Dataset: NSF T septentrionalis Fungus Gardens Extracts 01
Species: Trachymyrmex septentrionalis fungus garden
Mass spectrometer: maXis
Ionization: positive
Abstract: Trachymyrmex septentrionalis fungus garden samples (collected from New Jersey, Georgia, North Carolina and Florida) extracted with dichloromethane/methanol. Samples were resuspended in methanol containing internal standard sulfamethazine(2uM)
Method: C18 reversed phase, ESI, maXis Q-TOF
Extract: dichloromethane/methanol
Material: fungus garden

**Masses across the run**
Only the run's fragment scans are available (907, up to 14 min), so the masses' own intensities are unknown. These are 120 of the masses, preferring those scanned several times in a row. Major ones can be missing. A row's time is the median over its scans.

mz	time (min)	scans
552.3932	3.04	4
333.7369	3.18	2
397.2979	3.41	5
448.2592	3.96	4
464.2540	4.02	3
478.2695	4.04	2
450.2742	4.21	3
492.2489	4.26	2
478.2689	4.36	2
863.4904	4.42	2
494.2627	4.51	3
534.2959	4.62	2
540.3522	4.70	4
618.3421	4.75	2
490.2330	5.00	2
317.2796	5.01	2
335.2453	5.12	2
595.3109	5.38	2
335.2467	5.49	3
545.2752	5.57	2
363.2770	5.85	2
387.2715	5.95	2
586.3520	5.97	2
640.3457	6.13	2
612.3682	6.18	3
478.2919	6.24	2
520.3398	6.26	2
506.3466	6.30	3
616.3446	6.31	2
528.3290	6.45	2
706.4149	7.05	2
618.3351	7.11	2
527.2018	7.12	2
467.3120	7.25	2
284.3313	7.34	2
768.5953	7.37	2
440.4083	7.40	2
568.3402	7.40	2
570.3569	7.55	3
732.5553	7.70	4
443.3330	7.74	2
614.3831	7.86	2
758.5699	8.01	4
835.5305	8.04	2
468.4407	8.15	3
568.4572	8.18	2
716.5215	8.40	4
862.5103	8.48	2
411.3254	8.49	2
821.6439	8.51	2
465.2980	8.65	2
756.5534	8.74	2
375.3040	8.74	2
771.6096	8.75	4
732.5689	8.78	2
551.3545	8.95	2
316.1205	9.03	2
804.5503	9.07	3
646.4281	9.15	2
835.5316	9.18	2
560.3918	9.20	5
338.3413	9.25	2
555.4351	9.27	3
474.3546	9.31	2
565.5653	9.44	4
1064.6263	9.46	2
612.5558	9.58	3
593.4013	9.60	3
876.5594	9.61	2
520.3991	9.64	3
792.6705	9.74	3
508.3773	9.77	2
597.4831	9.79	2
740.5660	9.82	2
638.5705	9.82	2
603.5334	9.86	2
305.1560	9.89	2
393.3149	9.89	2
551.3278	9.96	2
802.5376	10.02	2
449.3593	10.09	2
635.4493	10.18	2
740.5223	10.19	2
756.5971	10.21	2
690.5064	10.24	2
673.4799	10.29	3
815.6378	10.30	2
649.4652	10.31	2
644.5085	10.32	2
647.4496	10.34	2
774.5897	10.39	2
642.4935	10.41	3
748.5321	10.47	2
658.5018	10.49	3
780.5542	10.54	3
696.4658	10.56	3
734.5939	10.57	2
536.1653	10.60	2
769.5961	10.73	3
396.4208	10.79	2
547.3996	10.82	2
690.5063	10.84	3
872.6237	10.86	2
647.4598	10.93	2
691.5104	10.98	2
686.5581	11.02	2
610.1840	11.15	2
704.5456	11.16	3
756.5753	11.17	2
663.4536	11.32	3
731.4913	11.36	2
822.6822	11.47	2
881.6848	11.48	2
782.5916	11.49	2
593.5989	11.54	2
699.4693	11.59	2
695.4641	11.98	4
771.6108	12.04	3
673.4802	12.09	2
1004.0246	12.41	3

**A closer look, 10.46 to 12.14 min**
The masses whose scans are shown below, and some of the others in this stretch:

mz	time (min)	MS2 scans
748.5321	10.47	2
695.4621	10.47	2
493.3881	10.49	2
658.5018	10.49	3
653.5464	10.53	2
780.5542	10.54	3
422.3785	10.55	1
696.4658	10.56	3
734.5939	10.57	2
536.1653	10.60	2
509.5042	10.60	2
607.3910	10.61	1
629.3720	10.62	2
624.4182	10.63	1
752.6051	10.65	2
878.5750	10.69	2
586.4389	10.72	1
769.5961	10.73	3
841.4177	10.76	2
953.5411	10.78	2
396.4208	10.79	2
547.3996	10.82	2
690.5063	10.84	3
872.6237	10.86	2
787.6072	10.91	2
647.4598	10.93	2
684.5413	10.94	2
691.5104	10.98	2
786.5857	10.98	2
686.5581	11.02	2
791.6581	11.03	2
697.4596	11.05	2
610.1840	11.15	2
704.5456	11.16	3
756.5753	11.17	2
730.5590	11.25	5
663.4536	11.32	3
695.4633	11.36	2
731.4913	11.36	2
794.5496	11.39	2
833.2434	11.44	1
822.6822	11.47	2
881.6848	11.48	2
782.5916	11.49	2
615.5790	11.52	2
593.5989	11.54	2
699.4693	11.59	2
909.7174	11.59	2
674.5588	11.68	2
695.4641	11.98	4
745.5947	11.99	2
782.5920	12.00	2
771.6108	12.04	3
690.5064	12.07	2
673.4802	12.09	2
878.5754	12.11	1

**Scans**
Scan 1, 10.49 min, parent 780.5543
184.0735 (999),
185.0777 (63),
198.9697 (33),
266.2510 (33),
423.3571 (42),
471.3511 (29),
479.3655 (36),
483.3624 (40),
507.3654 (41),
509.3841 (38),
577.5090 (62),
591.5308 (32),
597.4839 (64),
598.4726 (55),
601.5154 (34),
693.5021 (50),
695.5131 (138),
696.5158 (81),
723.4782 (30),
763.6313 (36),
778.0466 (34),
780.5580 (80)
Level 3: PC 36:5 | C44H78NO8P | [M+H]+.
Peak formulas, by exact mass: 184.0735 C5H15NO4P+ | 597.4839 C32H70O7P+ | 780.5580 C44H79NO8P+ precursor

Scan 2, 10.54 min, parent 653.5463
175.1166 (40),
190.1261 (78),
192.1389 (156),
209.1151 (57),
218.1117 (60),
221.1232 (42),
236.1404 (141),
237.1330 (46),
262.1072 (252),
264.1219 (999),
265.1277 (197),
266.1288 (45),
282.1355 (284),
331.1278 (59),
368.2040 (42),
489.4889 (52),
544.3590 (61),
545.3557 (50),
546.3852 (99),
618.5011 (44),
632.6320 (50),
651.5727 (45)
Best ion formula, uncertain: C38H73N2O6+. This ion alone may not settle the call. Estimated probability 0.71.
Peak formulas, by exact mass: 192.1389 C12H18NO+ | 236.1404 C14H20O3+• | 237.1330 C10H21O6+ | 262.1072 C14H16NO4+ | 264.1219 C14H18NO4+

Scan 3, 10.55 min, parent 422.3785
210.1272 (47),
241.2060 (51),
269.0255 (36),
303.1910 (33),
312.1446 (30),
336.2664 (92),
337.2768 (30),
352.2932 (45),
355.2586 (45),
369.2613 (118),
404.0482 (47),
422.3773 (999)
Best ion formula, uncertain: C30H48N+. A better scan would help confirm this.

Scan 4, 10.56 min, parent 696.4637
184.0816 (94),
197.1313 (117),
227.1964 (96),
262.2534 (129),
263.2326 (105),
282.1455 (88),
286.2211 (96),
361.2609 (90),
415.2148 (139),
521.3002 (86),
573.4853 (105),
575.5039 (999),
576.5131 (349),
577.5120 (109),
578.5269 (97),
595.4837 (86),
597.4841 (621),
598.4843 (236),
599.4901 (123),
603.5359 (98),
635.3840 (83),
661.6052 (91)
Composition C37H69NaO8P+; not identified further. The selected precursor is its M+1 isotope peak.

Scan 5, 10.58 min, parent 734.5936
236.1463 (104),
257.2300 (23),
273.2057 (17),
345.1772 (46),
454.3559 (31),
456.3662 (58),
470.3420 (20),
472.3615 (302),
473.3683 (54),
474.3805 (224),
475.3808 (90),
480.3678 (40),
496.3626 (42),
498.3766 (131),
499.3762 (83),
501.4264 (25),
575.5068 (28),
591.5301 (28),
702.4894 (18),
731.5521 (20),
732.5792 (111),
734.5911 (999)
Best ion formula, uncertain: C44H80NO7+. This ion alone may not settle the call. Estimated probability 0.71.
Peak formulas, by exact mass: 273.2057 C15H29O4+ | 345.1772 C16H27NO7+• | 456.3662 C26H50NO5+ | 472.3615 C26H50NO6+ | 474.3805 C26H52NO6+ | 480.3678 C28H50NO5+ | 496.3626 C28H50NO6+ | 498.3766 C28H52NO6+ | 734.5911 C44H80NO7+ precursor

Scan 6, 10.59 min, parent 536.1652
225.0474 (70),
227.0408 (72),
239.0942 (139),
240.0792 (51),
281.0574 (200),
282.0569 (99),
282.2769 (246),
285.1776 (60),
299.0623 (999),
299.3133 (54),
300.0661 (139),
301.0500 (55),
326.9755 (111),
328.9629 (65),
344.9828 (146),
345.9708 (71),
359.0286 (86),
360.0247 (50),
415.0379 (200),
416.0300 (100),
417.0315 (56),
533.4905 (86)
Likely siloxane background ion. A better scan would help confirm this. Estimated probability 0.93.

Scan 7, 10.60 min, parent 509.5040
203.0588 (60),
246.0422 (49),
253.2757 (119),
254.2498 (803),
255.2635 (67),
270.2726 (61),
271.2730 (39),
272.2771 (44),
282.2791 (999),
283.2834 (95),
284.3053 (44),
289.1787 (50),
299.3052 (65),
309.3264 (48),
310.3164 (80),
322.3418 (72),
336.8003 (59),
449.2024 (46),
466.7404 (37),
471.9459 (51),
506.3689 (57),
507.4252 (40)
Best ion formula, uncertain: C32H65N2O2+. Estimated probability 0.58. Class: Fatty Acyls.
Peak formulas, by exact mass: 282.2791 C18H36NO+ | 299.3052 C18H39N2O+ | 309.3264 C20H41N2+

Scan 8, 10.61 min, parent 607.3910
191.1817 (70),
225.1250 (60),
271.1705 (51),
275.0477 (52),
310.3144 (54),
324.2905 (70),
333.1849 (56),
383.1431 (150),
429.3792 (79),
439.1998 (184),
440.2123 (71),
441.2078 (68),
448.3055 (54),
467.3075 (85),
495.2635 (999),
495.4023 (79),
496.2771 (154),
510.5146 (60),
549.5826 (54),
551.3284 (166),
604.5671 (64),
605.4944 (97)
Best ion formula, uncertain: C38H56O4P+. Estimated probability 0.69.
Peak formulas, by exact mass: 225.1250 C9H22O4P+ | 495.2635 C30H40O4P+ | 551.3284 C34H48O4P+ (C4H8 lost)

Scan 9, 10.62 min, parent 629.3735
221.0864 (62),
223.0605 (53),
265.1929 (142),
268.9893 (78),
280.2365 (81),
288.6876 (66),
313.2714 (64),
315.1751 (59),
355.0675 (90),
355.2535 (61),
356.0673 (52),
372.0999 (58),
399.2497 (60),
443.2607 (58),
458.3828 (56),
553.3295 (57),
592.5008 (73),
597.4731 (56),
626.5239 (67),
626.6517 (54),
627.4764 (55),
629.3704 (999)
Best ion formula, uncertain: C38H55NaO4P+. This ion alone may not settle the call.

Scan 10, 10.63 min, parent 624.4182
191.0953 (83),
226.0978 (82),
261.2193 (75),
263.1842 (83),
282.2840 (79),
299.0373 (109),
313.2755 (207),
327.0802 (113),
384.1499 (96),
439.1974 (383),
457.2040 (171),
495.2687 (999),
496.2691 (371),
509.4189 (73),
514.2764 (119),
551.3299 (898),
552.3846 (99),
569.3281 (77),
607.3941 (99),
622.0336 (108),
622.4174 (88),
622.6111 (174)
Best ion formula, uncertain: C38H59NO4P+. This ion alone may not settle the call.

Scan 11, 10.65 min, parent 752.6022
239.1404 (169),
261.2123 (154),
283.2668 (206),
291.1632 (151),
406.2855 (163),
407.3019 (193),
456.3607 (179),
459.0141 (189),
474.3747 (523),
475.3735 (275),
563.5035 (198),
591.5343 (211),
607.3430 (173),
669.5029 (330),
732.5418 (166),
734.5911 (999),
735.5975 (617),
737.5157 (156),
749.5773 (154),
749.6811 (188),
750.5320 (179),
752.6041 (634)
Tentatively the lipid HexCer 38:3;O2 (C44H81NO8, [M+H]+).

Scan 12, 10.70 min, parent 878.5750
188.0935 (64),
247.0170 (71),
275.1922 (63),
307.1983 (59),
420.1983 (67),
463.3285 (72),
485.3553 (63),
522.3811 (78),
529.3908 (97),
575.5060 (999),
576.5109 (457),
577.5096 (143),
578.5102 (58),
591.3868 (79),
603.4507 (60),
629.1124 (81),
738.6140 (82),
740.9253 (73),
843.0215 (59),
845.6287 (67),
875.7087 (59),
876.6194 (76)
Best ion formula, uncertain: C45H85NO13P+. Estimated probability 0.84. Class: Glycerophospholipids.
Peak formulas, by exact mass: 420.1983 C15H35NO10P+ | 591.3868 C27H60O11P+

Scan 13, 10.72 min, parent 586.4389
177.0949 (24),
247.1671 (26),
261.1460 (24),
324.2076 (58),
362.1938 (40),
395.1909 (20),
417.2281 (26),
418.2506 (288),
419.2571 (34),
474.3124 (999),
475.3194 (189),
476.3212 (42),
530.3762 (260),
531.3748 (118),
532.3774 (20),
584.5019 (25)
Ion C36H61NO3P+, likely [M+H]+ of C36H60NO3P; structure open. Estimated probability 0.80. Class: Benzene and substituted derivatives.
Chance of each structure for C36H60NO3P [M+H]+: CCCCN(CCCC)P(=O)(Oc1ccc(C(C)(C)C)cc1C(C)(C)C)Oc1ccc(C(C)(C)C)cc1C(C)(C)C (in silico), p=0.11 | CC(C)(C)c1cc(C(C)(C)C)c(OP(N)(=O)Oc2c(C(C)(C)C)cc(C(C)(C)C)cc2C(C)(C)C)c(C(C)(C)C)c1 (in silico), p=0.03 | not listed, p=0.86
Peak formulas, by exact mass: 418.2506 C24H37NO3P+ | 474.3124 C28H45NO3P+ | 475.3194 C28H46NO3P+• | 530.3762 C32H53NO3P+ (C4H8 lost)

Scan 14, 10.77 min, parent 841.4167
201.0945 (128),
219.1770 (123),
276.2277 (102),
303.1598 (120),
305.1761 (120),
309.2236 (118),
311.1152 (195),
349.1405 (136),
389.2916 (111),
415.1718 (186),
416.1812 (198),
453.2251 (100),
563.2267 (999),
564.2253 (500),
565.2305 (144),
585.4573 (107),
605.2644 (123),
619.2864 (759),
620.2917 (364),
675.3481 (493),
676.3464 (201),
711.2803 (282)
Best ion formula, uncertain: C49H61O12+. A better scan would help confirm this.

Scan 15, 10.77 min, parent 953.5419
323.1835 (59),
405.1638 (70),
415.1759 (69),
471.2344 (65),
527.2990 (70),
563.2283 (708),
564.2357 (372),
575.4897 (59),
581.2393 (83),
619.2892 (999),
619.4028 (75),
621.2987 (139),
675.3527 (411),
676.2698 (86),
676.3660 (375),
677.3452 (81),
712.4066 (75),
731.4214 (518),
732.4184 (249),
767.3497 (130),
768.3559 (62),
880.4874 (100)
Best ion formula, uncertain: C56H74N4NaO8+. This ion alone may not settle the call. Estimated probability 0.54.
Peak formulas, by exact mass: 712.4066 C44H55N3NaO4+ | 767.3497 C45H50N3NaO7+•

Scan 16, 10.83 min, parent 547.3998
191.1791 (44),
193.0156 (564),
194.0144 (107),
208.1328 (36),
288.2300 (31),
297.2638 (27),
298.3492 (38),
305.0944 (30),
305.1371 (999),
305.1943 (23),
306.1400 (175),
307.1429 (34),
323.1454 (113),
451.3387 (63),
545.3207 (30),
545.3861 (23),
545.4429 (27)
[M+H]+ of C33H54O6; a weak lead is Tris(2-ethylhexyl)trimellitate, CCCCC(CC)COC(=O)c1ccc(C(=O)OCC(CC)CCCC)c(C(=O)OCC(CC)CCCC)c1 or something close to it. Estimated probability 0.53. Class: Benzene and substituted derivatives. A better scan would help confirm this.
Peak formulas, by exact mass: 191.1791 C14H23+ | 305.1371 C17H21O5+

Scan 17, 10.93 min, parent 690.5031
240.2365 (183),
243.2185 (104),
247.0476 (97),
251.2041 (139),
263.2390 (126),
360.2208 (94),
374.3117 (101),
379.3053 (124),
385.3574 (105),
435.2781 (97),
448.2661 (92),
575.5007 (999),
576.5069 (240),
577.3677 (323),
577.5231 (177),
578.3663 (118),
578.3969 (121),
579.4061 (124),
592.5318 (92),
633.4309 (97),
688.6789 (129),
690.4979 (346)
Best ion formula, uncertain: C37H73NO8P+. A better scan would help confirm this.

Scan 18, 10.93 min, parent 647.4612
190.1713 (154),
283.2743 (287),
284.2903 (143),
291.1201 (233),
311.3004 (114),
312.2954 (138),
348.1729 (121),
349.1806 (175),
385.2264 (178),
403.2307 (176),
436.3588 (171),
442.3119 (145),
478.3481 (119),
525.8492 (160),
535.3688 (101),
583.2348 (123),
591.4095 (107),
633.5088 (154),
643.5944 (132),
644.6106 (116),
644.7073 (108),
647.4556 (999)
Best ion formula, uncertain: C42H64O3P+. A better scan would help confirm this.

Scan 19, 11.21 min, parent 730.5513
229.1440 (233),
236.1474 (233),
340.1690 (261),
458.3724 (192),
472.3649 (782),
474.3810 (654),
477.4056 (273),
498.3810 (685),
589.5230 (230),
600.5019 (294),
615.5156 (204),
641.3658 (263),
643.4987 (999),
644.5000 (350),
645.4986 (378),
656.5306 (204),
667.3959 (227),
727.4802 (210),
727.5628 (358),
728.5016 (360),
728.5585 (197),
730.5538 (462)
Tentative formulas, best first: C44H77NO5P+, score 0.09. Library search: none.

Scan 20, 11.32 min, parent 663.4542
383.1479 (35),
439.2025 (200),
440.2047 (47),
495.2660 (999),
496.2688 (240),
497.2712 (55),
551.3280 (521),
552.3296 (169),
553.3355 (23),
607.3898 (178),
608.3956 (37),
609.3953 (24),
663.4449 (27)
Neutral formula C42H63O4P ([M+H]+); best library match Tris(2,4-di-tert-butylphenyl)phosphate, SMILES CC(C)(C)c1ccc(OP(=O)(Oc2ccc(C(C)(C)C)cc2C(C)(C)C)Oc2ccc(C(C)(C)C)cc2C(C)(C)C)c(C(C)(C)C)c1. (Organic acids and derivatives / Organic phosphoric acids and derivatives).
Peak formulas, by exact mass: 439.2025 C26H32O4P+ | 495.2660 C30H40O4P+ | 551.3280 C34H48O4P+ | 607.3898 C38H56O4P+ (C4H8 lost)

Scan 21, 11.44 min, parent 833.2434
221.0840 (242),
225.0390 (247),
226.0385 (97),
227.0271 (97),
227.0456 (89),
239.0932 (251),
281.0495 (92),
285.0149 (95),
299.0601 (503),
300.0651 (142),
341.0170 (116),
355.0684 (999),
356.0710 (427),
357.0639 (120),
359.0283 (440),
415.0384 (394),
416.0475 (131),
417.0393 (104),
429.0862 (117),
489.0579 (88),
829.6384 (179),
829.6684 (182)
Likely siloxane background ion. A better scan would help confirm this. Estimated probability 0.93.

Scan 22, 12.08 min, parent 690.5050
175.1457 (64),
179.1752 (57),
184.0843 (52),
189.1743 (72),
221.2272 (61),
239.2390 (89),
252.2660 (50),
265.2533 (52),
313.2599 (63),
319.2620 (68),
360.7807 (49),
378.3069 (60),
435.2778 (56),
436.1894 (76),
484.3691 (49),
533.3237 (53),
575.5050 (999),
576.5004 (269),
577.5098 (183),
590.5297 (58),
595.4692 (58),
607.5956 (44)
Composition C37H73NO8P+; not identified further. Estimated probability 0.98. Class: Glycerophospholipids.
Peak formulas, by exact mass: 221.2272 C16H29+ | 265.2533 C18H33O+ | 319.2620 C21H35O2+ | 533.3237 C27H50O8P+ | 576.5004 C36H66NO4+ | 595.4692 C32H68O7P+ (C5H5NO lost)

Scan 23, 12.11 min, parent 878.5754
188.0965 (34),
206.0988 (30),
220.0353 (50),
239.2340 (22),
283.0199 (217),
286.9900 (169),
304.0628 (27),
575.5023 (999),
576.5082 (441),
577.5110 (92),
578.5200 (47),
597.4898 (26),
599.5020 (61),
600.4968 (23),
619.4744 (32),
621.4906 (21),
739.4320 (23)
Ion C45H85NO13P+, likely [M+H]+ of C45H84NO13P; structure open. Estimated probability 0.93. Class: Glycerophospholipids.
Peak formulas, by exact mass: 283.0199 C8H12O9P+ | 575.5023 C37H67O4+ | 599.5020 C39H67O4+

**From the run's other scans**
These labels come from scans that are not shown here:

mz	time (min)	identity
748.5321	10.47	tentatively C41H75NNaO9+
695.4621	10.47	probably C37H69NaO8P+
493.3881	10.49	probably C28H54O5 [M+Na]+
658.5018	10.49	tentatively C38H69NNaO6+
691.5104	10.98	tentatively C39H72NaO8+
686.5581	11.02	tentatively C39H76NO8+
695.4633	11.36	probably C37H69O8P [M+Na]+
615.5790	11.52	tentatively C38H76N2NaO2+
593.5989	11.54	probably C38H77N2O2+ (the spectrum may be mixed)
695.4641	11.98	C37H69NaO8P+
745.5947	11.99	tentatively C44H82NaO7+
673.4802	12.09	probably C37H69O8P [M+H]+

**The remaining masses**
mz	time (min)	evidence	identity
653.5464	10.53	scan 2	tentatively C38H73N2O6+
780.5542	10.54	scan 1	PC 36:5, C44H78NO8P [M+H]+
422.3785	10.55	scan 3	tentatively C30H48N+
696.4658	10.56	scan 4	perhaps an isotope peak of C37H69NaO8P+
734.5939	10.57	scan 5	tentatively C44H80NO7+
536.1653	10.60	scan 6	probably a siloxane background ion
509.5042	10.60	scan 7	tentatively C32H65N2O2+
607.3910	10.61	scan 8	tentatively C38H56O4P+
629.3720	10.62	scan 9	tentatively C38H55NaO4P+
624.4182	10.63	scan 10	tentatively C38H59NO4P+
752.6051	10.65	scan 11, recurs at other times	tentatively HexCer 38:3;O2, C44H81NO8 [M+H]+ (perhaps background, or a peak's tail)
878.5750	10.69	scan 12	tentatively C45H85NO13P+
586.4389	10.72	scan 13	probably C36H60NO3P [M+H]+
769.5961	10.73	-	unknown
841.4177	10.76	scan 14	tentatively C49H61O12+
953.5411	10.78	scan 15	tentatively C56H74N4NaO8+
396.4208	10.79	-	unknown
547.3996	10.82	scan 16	tentatively Tris(2-ethylhexyl)trimellitate or an isomer, C33H54O6 [M+H]+, usually a lab contaminant
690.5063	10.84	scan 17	tentatively C37H73NO8P+
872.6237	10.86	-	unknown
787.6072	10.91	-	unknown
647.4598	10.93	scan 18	tentatively C42H64O3P+
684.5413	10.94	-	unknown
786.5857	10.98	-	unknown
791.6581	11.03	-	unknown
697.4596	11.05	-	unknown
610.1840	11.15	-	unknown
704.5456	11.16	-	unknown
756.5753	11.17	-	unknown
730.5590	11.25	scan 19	unknown
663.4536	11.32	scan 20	putatively Tris(2,4-di-tert-butylphenyl)phosphate, C42H63O4P [M+H]+, usually a lab contaminant
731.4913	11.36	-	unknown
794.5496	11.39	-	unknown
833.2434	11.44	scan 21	probably a siloxane background ion
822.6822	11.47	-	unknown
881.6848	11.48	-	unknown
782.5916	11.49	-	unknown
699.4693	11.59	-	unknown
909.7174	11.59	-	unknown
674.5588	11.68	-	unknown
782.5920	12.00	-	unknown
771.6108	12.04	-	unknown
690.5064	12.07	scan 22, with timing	probably [M+NH4]+ of the molecule that gives 673.4802 (C37H69O8P)
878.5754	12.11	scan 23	probably C45H84NO13P [M+H]+

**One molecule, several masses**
- At 12.09 min, 2 masses probably come from one molecule, C37H69O8P: 673.4802 [M+H]+ and 690.5064 [M+NH4]+.